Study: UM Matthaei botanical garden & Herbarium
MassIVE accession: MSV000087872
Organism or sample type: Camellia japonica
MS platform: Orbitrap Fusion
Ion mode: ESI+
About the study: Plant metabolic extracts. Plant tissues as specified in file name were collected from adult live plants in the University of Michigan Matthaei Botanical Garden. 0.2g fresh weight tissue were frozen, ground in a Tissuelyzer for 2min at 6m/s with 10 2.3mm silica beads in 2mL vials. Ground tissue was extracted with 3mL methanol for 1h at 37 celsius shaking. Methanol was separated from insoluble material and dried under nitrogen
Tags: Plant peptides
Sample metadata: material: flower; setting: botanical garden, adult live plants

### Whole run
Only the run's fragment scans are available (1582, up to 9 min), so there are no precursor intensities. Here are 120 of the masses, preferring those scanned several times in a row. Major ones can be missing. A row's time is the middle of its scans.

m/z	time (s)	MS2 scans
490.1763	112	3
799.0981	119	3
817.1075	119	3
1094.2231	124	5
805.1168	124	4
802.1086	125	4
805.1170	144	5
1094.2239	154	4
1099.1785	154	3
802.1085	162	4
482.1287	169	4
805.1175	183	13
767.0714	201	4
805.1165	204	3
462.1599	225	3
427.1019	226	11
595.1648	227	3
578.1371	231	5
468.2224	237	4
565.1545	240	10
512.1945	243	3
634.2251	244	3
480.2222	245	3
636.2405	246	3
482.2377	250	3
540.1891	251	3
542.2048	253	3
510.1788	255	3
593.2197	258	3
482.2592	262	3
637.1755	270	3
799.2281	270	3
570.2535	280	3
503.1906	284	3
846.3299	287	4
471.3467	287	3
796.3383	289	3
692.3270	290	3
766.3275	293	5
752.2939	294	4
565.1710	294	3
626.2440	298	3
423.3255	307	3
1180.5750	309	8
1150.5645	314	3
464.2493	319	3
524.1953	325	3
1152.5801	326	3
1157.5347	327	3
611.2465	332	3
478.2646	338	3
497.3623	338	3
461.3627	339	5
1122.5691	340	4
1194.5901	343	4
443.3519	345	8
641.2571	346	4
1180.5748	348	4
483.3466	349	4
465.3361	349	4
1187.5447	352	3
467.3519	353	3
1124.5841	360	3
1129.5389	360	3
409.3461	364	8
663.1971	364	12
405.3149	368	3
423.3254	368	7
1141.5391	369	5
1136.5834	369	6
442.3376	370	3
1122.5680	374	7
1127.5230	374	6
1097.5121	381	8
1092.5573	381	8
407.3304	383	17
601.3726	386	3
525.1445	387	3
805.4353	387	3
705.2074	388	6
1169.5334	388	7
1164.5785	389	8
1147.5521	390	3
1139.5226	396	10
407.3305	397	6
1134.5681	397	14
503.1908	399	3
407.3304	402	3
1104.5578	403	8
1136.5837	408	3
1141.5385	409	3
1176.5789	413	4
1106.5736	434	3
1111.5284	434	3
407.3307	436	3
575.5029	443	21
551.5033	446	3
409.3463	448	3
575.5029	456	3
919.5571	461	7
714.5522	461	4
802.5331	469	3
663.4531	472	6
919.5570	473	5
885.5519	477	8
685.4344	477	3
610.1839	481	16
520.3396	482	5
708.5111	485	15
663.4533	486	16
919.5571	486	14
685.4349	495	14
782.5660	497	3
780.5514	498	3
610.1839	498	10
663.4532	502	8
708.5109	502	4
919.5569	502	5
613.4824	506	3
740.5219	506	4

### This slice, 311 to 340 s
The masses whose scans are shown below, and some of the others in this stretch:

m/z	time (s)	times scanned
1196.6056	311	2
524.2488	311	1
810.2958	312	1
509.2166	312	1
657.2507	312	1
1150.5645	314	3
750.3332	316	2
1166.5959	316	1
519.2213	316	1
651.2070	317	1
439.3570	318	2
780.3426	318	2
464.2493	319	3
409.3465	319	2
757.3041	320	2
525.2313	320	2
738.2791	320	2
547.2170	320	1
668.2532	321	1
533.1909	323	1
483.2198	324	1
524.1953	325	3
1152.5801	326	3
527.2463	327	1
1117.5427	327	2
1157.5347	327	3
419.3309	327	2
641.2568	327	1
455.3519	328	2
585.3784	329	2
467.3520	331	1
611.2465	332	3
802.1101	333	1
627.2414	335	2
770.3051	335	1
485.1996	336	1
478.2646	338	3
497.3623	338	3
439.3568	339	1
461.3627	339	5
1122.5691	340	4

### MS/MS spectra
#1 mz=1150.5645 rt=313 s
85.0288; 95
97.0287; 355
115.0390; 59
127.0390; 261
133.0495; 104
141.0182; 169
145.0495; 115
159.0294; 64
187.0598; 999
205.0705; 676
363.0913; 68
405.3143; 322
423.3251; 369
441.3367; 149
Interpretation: Ion C54H88NO25+, likely [M+NH4]+ of C54H84O25; structure open. Estimated probability 0.97.
Peak assignments: 441.3367 C29H45O3+; 423.3251 C29H43O2+; 405.3143 C29H41O+; 363.0913 C14H19O11+; 205.0705 C8H13O6+; 187.0598 C8H11O5+; 159.0294 C6H7O5+; 145.0495 C6H9O4+; 141.0182 C6H5O4+; 133.0495 C5H9O4+; 127.0390 C6H7O3+; 115.0390 C5H7O3+; 97.0287 C5H5O2+; 85.0288 C4H5O2+

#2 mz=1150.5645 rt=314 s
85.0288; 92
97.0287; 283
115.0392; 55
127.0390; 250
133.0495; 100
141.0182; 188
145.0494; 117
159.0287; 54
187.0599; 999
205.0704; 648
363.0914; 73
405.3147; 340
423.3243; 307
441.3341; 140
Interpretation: Ion C54H88NO25+, likely [M+NH4]+ of C54H84O25; structure open. Estimated probability 0.97.
Peak assignments: 405.3147 C29H41O+; 363.0914 C14H19O11+; 205.0704 C8H13O6+; 187.0599 C8H11O5+; 159.0287 C6H7O5+; 145.0494 C6H9O4+; 141.0182 C6H5O4+; 133.0495 C5H9O4+; 127.0390 C6H7O3+; 115.0392 C5H7O3+; 97.0287 C5H5O2+; 85.0288 C4H5O2+

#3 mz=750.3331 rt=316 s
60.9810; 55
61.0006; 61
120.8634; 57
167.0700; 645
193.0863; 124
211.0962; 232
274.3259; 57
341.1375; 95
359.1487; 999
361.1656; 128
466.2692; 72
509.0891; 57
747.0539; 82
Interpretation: Candidate ion formulas, none certain: C37H52NO15+, score 0.46. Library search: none.

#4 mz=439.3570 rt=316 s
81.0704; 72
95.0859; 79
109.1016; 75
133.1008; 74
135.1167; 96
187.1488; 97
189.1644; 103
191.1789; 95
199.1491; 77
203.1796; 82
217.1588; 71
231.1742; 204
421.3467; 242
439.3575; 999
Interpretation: The ion is C30H47O2+. Estimated probability 1.00.
Peak assignments: 439.3575 C30H47O2+ precursor; 421.3467 C30H45O+; 231.1742 C16H23O+; 217.1588 C15H21O+; 203.1796 C15H23+; 199.1491 C15H19+; 191.1789 C14H23+; 189.1644 C14H21+; 187.1488 C14H19+; 135.1167 C10H15+; 133.1008 C10H13+; 109.1016 C8H13+; 95.0859 C7H11+; 81.0704 C6H9+

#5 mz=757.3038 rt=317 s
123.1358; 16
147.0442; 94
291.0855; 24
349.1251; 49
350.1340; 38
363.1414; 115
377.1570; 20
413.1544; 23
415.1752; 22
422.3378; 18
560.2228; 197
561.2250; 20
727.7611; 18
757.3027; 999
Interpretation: Candidate ion formulas, none certain: C37H50NaO15+, score 0.55. If right, neutral C37H50O15, [M+Na]+. If C37H50NaO15+: peaks explained: 415.1752 C23H27O7+, 413.1544 C30H21O2+, 377.1570 C18H26NaO7+, 363.1414 C17H24NaO7+, 349.1251 C16H22NaO7+, 291.0855 C15H15O6+, 147.0442 C9H7O2+. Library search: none.

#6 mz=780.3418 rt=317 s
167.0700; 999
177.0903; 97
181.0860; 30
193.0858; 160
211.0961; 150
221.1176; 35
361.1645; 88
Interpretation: Ion C38H54NO16+, likely [M+NH4]+ of C38H50O16; structure open. Estimated probability 0.83.
Peak assignments: 361.1645 C20H25O6+; 211.0961 C11H15O4+; 193.0858 C11H13O3+; 177.0903 C11H13O2+; 167.0700 C9H11O3+

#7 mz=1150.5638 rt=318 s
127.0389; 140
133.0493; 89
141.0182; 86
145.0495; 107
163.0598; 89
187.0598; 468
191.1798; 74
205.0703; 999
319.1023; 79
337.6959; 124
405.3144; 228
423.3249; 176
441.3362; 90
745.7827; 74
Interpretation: Ion C54H88NO25+, likely [M+NH4]+ of C54H84O25; structure open. Estimated probability 0.94.
Peak assignments: 441.3362 C29H45O3+; 423.3249 C29H43O2+; 405.3144 C29H41O+; 319.1023 C13H19O9+; 205.0703 C8H13O6+; 191.1798 C14H23+; 187.0598 C8H11O5+; 163.0598 C6H11O5+; 145.0495 C6H9O4+; 141.0182 C6H5O4+; 133.0493 C5H9O4+; 127.0389 C6H7O3+

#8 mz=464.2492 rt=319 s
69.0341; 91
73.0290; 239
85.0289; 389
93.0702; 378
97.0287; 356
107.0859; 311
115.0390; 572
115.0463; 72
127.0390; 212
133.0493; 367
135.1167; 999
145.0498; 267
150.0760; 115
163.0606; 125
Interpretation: Level 3: C21H34O10 | [M+NH4]+ | CC1(C)C2CC=C(COC3OC(COC4OCC(O)(CO)C4O)C(O)C(O)C3O)C1C2 or isomer Could also be [(1S,5R)-6,6-Dimethylbicyclo[3.1.1]hept-2-en-2-yl]methyl 6-O-alpha-L-arabinopyranosyl-beta-D-glucopyranoside (CC1(C)C2CC=C(COC3OC(COC4OCC(O)C(O)C4O)C(O)C(O)C3O)C1C2).
Peak assignments: 163.0606 C6H11O5+; 150.0760 C5H12NO4+; 145.0498 C6H9O4+; 135.1167 C10H15+; 133.0493 C5H9O4+; 127.0390 C6H7O3+; 115.0390 C5H7O3+; 107.0859 C8H11+; 97.0287 C5H5O2+; 93.0702 C7H9+; 85.0289 C4H5O2+; 69.0341 C4H5O+

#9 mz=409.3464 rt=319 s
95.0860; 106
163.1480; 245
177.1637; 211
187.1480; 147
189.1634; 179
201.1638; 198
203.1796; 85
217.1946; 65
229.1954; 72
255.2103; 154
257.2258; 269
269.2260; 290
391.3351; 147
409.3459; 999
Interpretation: The ion is C29H45O+. Estimated probability 1.00.
Peak assignments: 409.3459 C29H45O+ precursor; 391.3351 C29H43+; 269.2260 C20H29+; 257.2258 C19H29+; 255.2103 C19H27+; 229.1954 C17H25+; 217.1946 C16H25+; 203.1796 C15H23+; 201.1638 C15H21+; 189.1634 C14H21+; 187.1480 C14H19+; 177.1637 C13H21+; 163.1480 C12H19+; 95.0860 C7H11+

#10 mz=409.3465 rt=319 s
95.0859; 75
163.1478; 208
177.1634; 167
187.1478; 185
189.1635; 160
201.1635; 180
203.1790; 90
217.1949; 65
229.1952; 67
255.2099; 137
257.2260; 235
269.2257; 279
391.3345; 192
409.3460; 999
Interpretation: The ion is C29H45O+. Estimated probability 1.00.
Peak assignments: 409.3460 C29H45O+ precursor; 269.2257 C20H29+; 257.2260 C19H29+; 229.1952 C17H25+; 217.1949 C16H25+; 203.1790 C15H23+; 201.1635 C15H21+; 189.1635 C14H21+; 187.1478 C14H19+; 177.1634 C13H21+; 163.1478 C12H19+; 95.0859 C7H11+

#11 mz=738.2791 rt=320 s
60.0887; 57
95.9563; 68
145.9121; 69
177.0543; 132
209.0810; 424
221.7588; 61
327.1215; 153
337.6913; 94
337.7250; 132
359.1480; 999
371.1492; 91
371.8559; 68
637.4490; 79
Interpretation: Candidate ion formulas, none certain: C24H53NO22P+, score 0.16; C29H49NNaO19+, score 0.14. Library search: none.

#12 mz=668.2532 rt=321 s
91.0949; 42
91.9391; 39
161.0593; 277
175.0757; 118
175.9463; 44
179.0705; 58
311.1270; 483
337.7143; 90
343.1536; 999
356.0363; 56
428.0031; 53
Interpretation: Ion C31H42NO15+, likely [M+NH4]+ of C31H38O15; structure open. Estimated probability 0.93.
Peak assignments: 343.1536 C20H23O5+; 311.1270 C19H19O4+; 179.0705 C10H11O3+; 175.0757 C11H11O2+; 161.0593 C10H9O2+

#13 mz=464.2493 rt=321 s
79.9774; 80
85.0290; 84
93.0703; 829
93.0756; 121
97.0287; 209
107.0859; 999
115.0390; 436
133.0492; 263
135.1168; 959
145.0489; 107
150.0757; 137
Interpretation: Tentatively CC1(C)C2CC=C(COC3OC(COC4OCC(O)C(O)C4O)C(O)C(O)C3O)C1C2 or a related isomer (C21H34O10, [M+NH4]+). Estimated probability 0.61. Likely class: Prenol lipids.
Peak assignments: 150.0757 C5H12NO4+; 145.0489 C6H9O4+; 135.1168 C10H15+; 133.0492 C5H9O4+; 115.0390 C5H7O3+; 107.0859 C8H11+; 97.0287 C5H5O2+; 93.0703 C7H9+; 85.0290 C4H5O2+

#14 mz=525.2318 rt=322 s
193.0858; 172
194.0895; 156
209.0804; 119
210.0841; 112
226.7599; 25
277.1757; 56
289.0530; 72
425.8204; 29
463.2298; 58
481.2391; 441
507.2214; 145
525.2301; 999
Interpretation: Tentative composition C24H38NaO11+. A better scan would help confirm this.

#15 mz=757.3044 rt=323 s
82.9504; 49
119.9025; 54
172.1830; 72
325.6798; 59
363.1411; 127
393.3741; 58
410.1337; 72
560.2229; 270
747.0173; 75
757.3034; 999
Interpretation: Candidate ion formulas, none certain: C37H50NaO15+, score 0.24. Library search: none.

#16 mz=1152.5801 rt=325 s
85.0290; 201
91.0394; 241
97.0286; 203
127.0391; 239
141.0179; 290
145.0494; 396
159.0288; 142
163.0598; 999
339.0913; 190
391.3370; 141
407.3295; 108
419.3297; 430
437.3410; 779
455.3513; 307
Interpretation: Tentatively CC1(C)CC2C3=CCC4C5(C)CCC(OC6OC(C(=O)O)C(O)C(OC7OC(CO)C(O)C(O)C7O)C6OC6OC(CO)C(O)C(O)C6O)C(C)(C)C5CCC4(C)C3(C)CCC2(C(=O)OC2OC(CO)C(O)C(O)C2O)CC1O or a related isomer (C54H86O25, [M+NH4]+). Estimated probability 0.51.
Peak assignments: 455.3513 C30H47O3+; 437.3410 C30H45O2+; 419.3297 C30H43O+; 407.3295 C29H43O+; 391.3370 C29H43+; 339.0913 C12H19O11+; 163.0598 C6H11O5+; 159.0288 C6H7O5+; 145.0494 C6H9O4+; 141.0179 C6H5O4+; 127.0391 C6H7O3+; 97.0286 C5H5O2+; 91.0394 C3H7O3+; 85.0290 C4H5O2+

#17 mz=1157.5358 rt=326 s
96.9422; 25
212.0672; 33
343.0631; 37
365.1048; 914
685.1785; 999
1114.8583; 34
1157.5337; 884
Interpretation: Comes out with scan 16, and the two masses fit one molecule, C54H86O25, as [M+NH4]+ there and [M+Na]+ here. That would make the ion C54H86NaO25+.
Peak assignments: 1157.5337 C54H86NaO25+ precursor; 685.1785 C24H38NaO21+; 365.1048 C12H22NaO11+
Candidates for C54H86O25 [M+Na]+, with the chance of each: CC1OC(OC2C(CO)OC(OCC3OC(OC(=O)C45CCC(C)(C)CC4C4=CCC6C7(C)CC(O)C(O)C(C)(C(=O)O)C7CCC6(C)C4(C)CC5)C(OC4OC(CO)C(O)C(O)C4O)C(O)C3O)C(O)C2O)C(O)C(O)C1O (0.04); Glanduloside A, CC1(C)CCC2(C(=O)OC3OC(COC4OC(CO)C(O)C(O)C4O)C(O)C(OC4OC(CO)C(O)C(O)C4O)C3O)CCC3(C)C(=CCC4C5(C)CCC(O)C(C)(C(=O)OC6OC(CO)C(O)C(O)C6O)C5CCC43C)C2C1 (0.03); CC1(C)CCC2(C(=O)OC3OC(COC4OC(CO)C(O)C(O)C4O)C(O)C(O)C3O)CCC3(C)C(=CCC4C5(C)CCC(OC6OC(C(=O)O)C(O)C(O)C6OC6OC(CO)C(O)C(O)C6O)C(C)(CO)C5CCC43C)C2C1 (0.03); none of these (0.90)

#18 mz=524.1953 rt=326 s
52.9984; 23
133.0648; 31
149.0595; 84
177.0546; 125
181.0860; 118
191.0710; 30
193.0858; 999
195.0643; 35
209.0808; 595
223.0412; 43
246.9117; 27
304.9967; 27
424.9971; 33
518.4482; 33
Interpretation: Candidate ion formulas, none certain: C19H35NNaO14+, score 0.18. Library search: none.

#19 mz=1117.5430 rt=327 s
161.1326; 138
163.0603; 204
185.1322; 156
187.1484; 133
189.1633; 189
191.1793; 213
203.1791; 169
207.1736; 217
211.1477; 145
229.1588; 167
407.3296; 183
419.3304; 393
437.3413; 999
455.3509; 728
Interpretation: Tentatively C=C(C)C(=O)OC1C(OC(C)=O)C2(CO)C(O)CC3(C)C(=CCC4C5(C)CCC(OC6OC(C(=O)O)C(OC7OC(CO)C(O)C(O)C7O)C(O)C6OC6OC(CO)C(O)C(O)C6O)C(C)(CO)C5CCC43C)C2CC1(C)C or a related isomer (C54H84O24, [M+H]+). Estimated probability 0.50.
Peak assignments: 455.3509 C30H47O3+; 437.3413 C30H45O2+; 419.3304 C30H43O+; 407.3296 C29H43O+; 229.1588 C16H21O+; 211.1477 C16H19+; 207.1736 C14H23O+; 203.1791 C15H23+; 191.1793 C14H23+; 189.1633 C14H21+; 187.1484 C14H19+; 185.1322 C14H17+; 163.0603 C6H11O5+; 161.1326 C12H17+

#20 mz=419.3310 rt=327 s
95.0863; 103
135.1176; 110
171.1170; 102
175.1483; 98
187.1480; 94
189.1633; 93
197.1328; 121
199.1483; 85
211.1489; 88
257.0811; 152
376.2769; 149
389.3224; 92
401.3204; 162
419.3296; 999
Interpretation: The ion is C30H43O+. Estimated probability 0.95.
Peak assignments: 419.3296 C30H43O+ precursor; 401.3204 C30H41+; 376.2769 C27H36O+•; 211.1489 C16H19+; 199.1483 C15H19+; 197.1328 C15H17+; 189.1633 C14H21+; 187.1480 C14H19+; 175.1483 C13H19+; 171.1170 C13H15+; 135.1176 C10H15+; 95.0863 C7H11+

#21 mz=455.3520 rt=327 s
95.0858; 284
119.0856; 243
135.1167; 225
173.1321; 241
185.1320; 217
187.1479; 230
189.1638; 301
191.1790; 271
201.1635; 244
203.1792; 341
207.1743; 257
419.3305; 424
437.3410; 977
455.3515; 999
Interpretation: The ion is C30H47O3+. Estimated probability 1.00.
Peak assignments: 455.3515 C30H47O3+ precursor; 437.3410 C30H45O2+; 419.3305 C30H43O+; 207.1743 C14H23O+; 203.1792 C15H23+; 201.1635 C15H21+; 191.1790 C14H23+; 189.1638 C14H21+; 187.1479 C14H19+; 185.1320 C14H17+; 173.1321 C13H17+; 135.1167 C10H15+; 119.0856 C9H11+; 95.0858 C7H11+

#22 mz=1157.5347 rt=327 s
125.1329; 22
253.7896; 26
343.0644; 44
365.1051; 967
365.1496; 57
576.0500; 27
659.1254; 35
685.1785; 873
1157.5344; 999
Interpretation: Appears at about the same time as scan 16, and together they fit one molecule, C54H86O25, as [M+NH4]+ there and [M+Na]+ here. That would make the ion C54H86NaO25+.
Peak assignments: 1157.5344 C54H86NaO25+ precursor; 685.1785 C24H38NaO21+; 365.1051 C12H22NaO11+; 343.0644 C12H16NaO10+
Candidates for C54H86O25 [M+Na]+, with the chance of each: CC1OC(OC2C(CO)OC(OCC3OC(OC(=O)C45CCC(C)(C)CC4C4=CCC6C7(C)CC(O)C(O)C(C)(C(=O)O)C7CCC6(C)C4(C)CC5)C(OC4OC(CO)C(O)C(O)C4O)C(O)C3O)C(O)C2O)C(O)C(O)C1O (0.04); Glanduloside A, CC1(C)CCC2(C(=O)OC3OC(COC4OC(CO)C(O)C(O)C4O)C(O)C(OC4OC(CO)C(O)C(O)C4O)C3O)CCC3(C)C(=CCC4C5(C)CCC(O)C(C)(C(=O)OC6OC(CO)C(O)C(O)C6O)C5CCC43C)C2C1 (0.03); CC1(C)CCC2(C(=O)OC3OC(COC4OC(CO)C(O)C(O)C4O)C(O)C(O)C3O)CCC3(C)C(=CCC4C5(C)CCC(OC6OC(C(=O)O)C(O)C(O)C6OC6OC(CO)C(O)C(O)C6O)C(C)(CO)C5CCC43C)C2C1 (0.03); none of these (0.90)

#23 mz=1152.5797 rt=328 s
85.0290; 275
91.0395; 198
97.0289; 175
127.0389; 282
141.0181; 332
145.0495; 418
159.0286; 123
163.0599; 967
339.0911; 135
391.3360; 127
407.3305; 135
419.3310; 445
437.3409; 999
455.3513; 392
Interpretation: Tentatively CC1(C)CC2C3=CCC4C5(C)CCC(OC6OC(C(=O)O)C(O)C(OC7OC(CO)C(O)C(O)C7O)C6OC6OC(CO)C(O)C(O)C6O)C(C)(C)C5CCC4(C)C3(C)CCC2(C(=O)OC2OC(CO)C(O)C(O)C2O)CC1O or a related isomer (C54H86O25, [M+NH4]+). Estimated probability 0.51.
Peak assignments: 455.3513 C30H47O3+; 437.3409 C30H45O2+; 419.3310 C30H43O+; 407.3305 C29H43O+; 391.3360 C29H43+; 163.0599 C6H11O5+; 159.0286 C6H7O5+; 145.0495 C6H9O4+; 141.0181 C6H5O4+; 127.0389 C6H7O3+; 97.0289 C5H5O2+; 91.0395 C3H7O3+; 85.0290 C4H5O2+

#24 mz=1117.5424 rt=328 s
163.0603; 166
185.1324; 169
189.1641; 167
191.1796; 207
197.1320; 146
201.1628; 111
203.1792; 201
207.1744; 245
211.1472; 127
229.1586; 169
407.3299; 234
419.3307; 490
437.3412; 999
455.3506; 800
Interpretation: Tentatively C=C(C)C(=O)OC1C(OC(C)=O)C2(CO)C(O)CC3(C)C(=CCC4C5(C)CCC(OC6OC(C(=O)O)C(OC7OC(CO)C(O)C(O)C7O)C(O)C6OC6OC(CO)C(O)C(O)C6O)C(C)(CO)C5CCC43C)C2CC1(C)C or a related isomer (C54H84O24, [M+H]+). Estimated probability 0.50.
Peak assignments: 455.3506 C30H47O3+; 437.3412 C30H45O2+; 419.3307 C30H43O+; 407.3299 C29H43O+; 229.1586 C16H21O+; 207.1744 C14H23O+; 203.1792 C15H23+; 197.1320 C15H17+; 191.1796 C14H23+; 189.1641 C14H21+; 185.1324 C14H17+; 163.0603 C6H11O5+

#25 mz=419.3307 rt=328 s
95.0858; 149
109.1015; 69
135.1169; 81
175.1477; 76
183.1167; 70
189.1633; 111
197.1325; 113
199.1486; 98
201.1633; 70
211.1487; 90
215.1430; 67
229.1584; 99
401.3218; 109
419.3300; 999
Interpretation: The ion is C30H43O+. Estimated probability 0.95.
Peak assignments: 419.3300 C30H43O+ precursor; 401.3218 C30H41+; 229.1584 C16H21O+; 215.1430 C15H19O+; 211.1487 C16H19+; 201.1633 C15H21+; 199.1486 C15H19+; 197.1325 C15H17+; 189.1633 C14H21+; 183.1167 C14H15+; 175.1477 C13H19+; 135.1169 C10H15+; 109.1015 C8H13+; 95.0858 C7H11+

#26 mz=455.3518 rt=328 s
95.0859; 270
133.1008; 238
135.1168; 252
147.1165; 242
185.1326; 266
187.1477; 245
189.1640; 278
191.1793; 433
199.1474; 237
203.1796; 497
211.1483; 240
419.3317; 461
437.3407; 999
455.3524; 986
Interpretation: Level 3: related to the [M+H-H2O]+ ion of Protopanaxatriol, CC(C)=CCCC(C)(O)C1CCC2(C)C1C(O)CC1C3(C)CCC(O)C(C)(C)C3C(O)CC12C, with -H4 (-4.0313 Da). Ion formula C30H47O3+. The link is tentative.
Peak assignments: 455.3524 C30H47O3+ precursor; 437.3407 C30H45O2+; 419.3317 C30H43O+; 211.1483 C16H19+; 203.1796 C15H23+; 199.1474 C15H19+; 191.1793 C14H23+; 189.1640 C14H21+; 187.1477 C14H19+; 185.1326 C14H17+; 147.1165 C11H15+; 135.1168 C10H15+; 133.1008 C10H13+; 95.0859 C7H11+

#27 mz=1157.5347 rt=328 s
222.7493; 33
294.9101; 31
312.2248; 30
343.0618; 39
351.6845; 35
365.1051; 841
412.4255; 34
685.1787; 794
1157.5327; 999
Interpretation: Appears at about the same time as scan 16, and together they fit one molecule, C54H86O25, as [M+NH4]+ there and [M+Na]+ here. That would make the ion C54H86NaO25+.
Peak assignments: 1157.5327 C54H86NaO25+ precursor; 685.1787 C24H38NaO21+; 365.1051 C12H22NaO11+
Candidates for C54H86O25 [M+Na]+, with the chance of each: CC1OC(OC2C(CO)OC(OCC3OC(OC(=O)C45CCC(C)(C)CC4C4=CCC6C7(C)CC(O)C(O)C(C)(C(=O)O)C7CCC6(C)C4(C)CC5)C(OC4OC(CO)C(O)C(O)C4O)C(O)C3O)C(O)C2O)C(O)C(O)C1O (0.04); Glanduloside A, CC1(C)CCC2(C(=O)OC3OC(COC4OC(CO)C(O)C(O)C4O)C(O)C(OC4OC(CO)C(O)C(O)C4O)C3O)CCC3(C)C(=CCC4C5(C)CCC(O)C(C)(C(=O)OC6OC(CO)C(O)C(O)C6O)C5CCC43C)C2C1 (0.03); CC1(C)CCC2(C(=O)OC3OC(COC4OC(CO)C(O)C(O)C4O)C(O)C(O)C3O)CCC3(C)C(=CCC4C5(C)CCC(OC6OC(C(=O)O)C(O)C(O)C6OC6OC(CO)C(O)C(O)C6O)C(C)(CO)C5CCC43C)C2C1 (0.03); none of these (0.90)

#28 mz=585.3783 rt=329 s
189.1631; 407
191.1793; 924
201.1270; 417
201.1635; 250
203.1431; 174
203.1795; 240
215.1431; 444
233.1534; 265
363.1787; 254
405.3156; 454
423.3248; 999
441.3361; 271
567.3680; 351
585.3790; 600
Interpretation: The ion is C35H53O7+. Estimated probability 1.00.
Peak assignments: 585.3790 C35H53O7+ precursor; 567.3680 C35H51O6+; 441.3361 C29H45O3+; 423.3248 C29H43O2+; 405.3156 C29H41O+; 233.1534 C15H21O2+; 215.1431 C15H19O+; 203.1795 C15H23+; 203.1431 C14H19O+; 201.1635 C15H21+; 201.1270 C14H17O+; 191.1793 C14H23+; 189.1631 C14H21+

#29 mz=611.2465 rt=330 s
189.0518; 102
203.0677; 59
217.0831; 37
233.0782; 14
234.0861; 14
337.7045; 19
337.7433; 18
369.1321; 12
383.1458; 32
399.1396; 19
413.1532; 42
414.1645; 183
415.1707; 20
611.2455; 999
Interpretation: Ion C31H40NaO11+, likely [M+Na]+ of C31H40O11; structure open. Estimated probability 0.92.
Peak assignments: 611.2455 C31H40NaO11+ precursor; 414.1645 C21H27NaO7+•; 383.1458 C20H24NaO6+; 233.0782 C11H14NaO4+; 217.0831 C11H14NaO3+; 203.0677 C10H12NaO3+; 189.0518 C9H10NaO3+

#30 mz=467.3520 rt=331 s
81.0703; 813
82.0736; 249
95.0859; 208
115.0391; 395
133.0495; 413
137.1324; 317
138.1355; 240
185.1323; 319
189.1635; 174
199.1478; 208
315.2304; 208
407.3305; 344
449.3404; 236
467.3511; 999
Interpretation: The ion is C31H47O3+. Estimated probability 0.96. Likely class: Prenol lipids.
Peak assignments: 467.3511 C31H47O3+ precursor; 449.3404 C31H45O2+; 407.3305 C29H43O+; 199.1478 C15H19+; 189.1635 C14H21+; 185.1323 C14H17+; 137.1324 C10H17+; 115.0391 C5H7O3+; 95.0859 C7H11+; 81.0703 C6H9+

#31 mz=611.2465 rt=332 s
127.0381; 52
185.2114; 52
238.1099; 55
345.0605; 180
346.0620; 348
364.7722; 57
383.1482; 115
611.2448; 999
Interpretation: The ion is C31H40NaO11+. A better scan would help confirm this.

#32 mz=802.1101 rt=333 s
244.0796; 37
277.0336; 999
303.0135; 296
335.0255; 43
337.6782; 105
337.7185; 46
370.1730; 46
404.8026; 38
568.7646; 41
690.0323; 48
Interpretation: Ion C34H28NO22+, likely [M+NH4]+ of C34H24O22; structure open. Estimated probability 0.88.
Peak assignments: 335.0255 C11H11O12+; 277.0336 C13H9O7+

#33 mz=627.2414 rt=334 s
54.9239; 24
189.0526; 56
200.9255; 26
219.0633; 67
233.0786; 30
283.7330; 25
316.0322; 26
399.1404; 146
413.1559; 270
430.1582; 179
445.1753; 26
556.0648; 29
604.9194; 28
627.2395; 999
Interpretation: Ion C31H40NaO12+, likely [M+Na]+ of C31H40O12; structure open. Estimated probability 0.94.
Peak assignments: 627.2395 C31H40NaO12+ precursor; 413.1559 C21H26NaO7+; 399.1404 C20H24NaO7+; 233.0786 C11H14NaO4+; 219.0633 C10H12NaO4+; 189.0526 C9H10NaO3+
Candidates for C31H40O12 [M+Na]+, with the chance of each: COc1cc(C(O)C(CO)Oc2ccc(C(O)C(CO)Oc3c(OC)cc(CCCO)cc3OC)cc2OC)ccc1O (0.27); COc1cc(C(O)C(CO)Oc2c(OC)cc(C(O)C(CO)Oc3ccc(CCCO)cc3OC)cc2OC)ccc1O (in silico) (0.11); none of these (0.62)

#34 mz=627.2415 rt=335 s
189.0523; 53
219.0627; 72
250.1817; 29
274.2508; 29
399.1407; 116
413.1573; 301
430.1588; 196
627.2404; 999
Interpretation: Ion C31H40NaO12+, likely [M+Na]+ of C31H40O12; structure open. Estimated probability 0.97.
Peak assignments: 627.2404 C31H40NaO12+ precursor; 430.1588 C21H27NaO8+•; 413.1573 C21H26NaO7+; 399.1407 C20H24NaO7+; 219.0627 C10H12NaO4+; 189.0523 C9H10NaO3+
Candidates for C31H40O12 [M+Na]+, with the chance of each: COc1cc(C(O)C(CO)Oc2ccc(C(O)C(CO)Oc3c(OC)cc(CCCO)cc3OC)cc2OC)ccc1O (0.27); COc1cc(C(O)C(CO)Oc2c(OC)cc(C(O)C(CO)Oc3ccc(CCCO)cc3OC)cc2OC)ccc1O (in silico) (0.11); none of these (0.62)

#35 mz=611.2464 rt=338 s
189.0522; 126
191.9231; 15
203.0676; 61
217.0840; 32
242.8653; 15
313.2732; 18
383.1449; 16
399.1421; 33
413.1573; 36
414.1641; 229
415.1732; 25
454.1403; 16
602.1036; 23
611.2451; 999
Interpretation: Ion C31H40NaO11+, likely [M+Na]+ of C31H40O11; structure open. Estimated probability 0.92.
Peak assignments: 611.2451 C31H40NaO11+ precursor; 415.1732 C21H28NaO7+; 414.1641 C21H27NaO7+•; 413.1573 C21H26NaO7+; 399.1421 C20H24NaO7+; 217.0840 C11H14NaO3+; 203.0676 C10H12NaO3+; 189.0522 C9H10NaO3+

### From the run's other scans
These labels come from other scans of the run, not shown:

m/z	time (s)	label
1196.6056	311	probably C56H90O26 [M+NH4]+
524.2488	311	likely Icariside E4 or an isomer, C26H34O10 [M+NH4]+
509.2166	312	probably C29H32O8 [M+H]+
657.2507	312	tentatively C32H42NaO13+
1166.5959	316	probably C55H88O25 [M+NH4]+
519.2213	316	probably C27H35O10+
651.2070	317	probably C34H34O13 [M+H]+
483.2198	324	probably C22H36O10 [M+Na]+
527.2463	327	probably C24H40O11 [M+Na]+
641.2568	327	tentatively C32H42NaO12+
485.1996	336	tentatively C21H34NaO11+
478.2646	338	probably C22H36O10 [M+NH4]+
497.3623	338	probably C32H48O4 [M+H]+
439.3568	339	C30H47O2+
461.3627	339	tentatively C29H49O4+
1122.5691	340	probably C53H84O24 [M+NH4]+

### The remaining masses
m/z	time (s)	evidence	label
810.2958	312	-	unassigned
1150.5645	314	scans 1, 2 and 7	probably C54H84O25 [M+NH4]+
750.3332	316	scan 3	unassigned
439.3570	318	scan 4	C30H47O2+
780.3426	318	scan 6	probably C38H50O16 [M+NH4]+
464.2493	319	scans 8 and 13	tentatively CC1(C)C2CC=C(COC3OC(COC4OCC(O)(CO)C4O)C(O)C(O)C3O)C1C2 or an isomer, C21H34O10 [M+NH4]+
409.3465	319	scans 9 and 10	C29H45O+
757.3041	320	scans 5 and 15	unassigned
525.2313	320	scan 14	tentatively C24H38NaO11+
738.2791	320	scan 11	unassigned
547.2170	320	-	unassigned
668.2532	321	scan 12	probably C31H38O15 [M+NH4]+
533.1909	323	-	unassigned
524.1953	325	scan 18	unassigned
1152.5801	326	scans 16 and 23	tentatively CC1(C)CC2C3=CCC4C5(C)CCC(OC6OC(C(=O)O)C(O)C(OC7OC(CO)C(O)C(O)C7O)C6OC6OC(CO)C(O)C(O)C6O)C(C)(C)C5CCC4(C)C3(C)CCC2(C(=O)OC2OC(CO)C(O)C(O)C2O)CC1O or an isomer, C54H86O25 [M+NH4]+
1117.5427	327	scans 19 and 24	tentatively C=C(C)C(=O)OC1C(OC(C)=O)C2(CO)C(O)CC3(C)C(=CCC4C5(C)CCC(OC6OC(C(=O)O)C(OC7OC(CO)C(O)C(O)C7O)C(O)C6OC6OC(CO)C(O)C(O)C6O)C(C)(CO)C5CCC43C)C2CC1(C)C or an isomer, C54H84O24 [M+H]+
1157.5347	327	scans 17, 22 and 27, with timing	probably [M+Na]+ of the molecule that gives 1152.5801 (C54H86O25)
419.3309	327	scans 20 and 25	C30H43O+
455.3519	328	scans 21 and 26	C30H47O3+
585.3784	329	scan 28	C35H53O7+
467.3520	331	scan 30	C31H47O3+
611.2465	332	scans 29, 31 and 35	probably C31H40O11 [M+Na]+
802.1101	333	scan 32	probably C34H24O22 [M+NH4]+
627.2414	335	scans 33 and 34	probably C31H40O12 [M+Na]+
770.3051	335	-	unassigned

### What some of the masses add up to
- At 326 s, 2 masses probably come from one molecule, tentatively CC1(C)CC2C3=CCC4C5(C)CCC(OC6OC(C(=O)O)C(O)C(OC7OC(CO)C(O)C(O)C7O)C6OC6OC(CO)C(O)C(O)C6O)C(C)(C)C5CCC4(C)C3(C)CCC2(C(=O)OC2OC(CO)C(O)C(O)C2O)CC1O or an isomer (C54H86O25): 1152.5801 [M+NH4]+ and 1157.5347 [M+Na]+.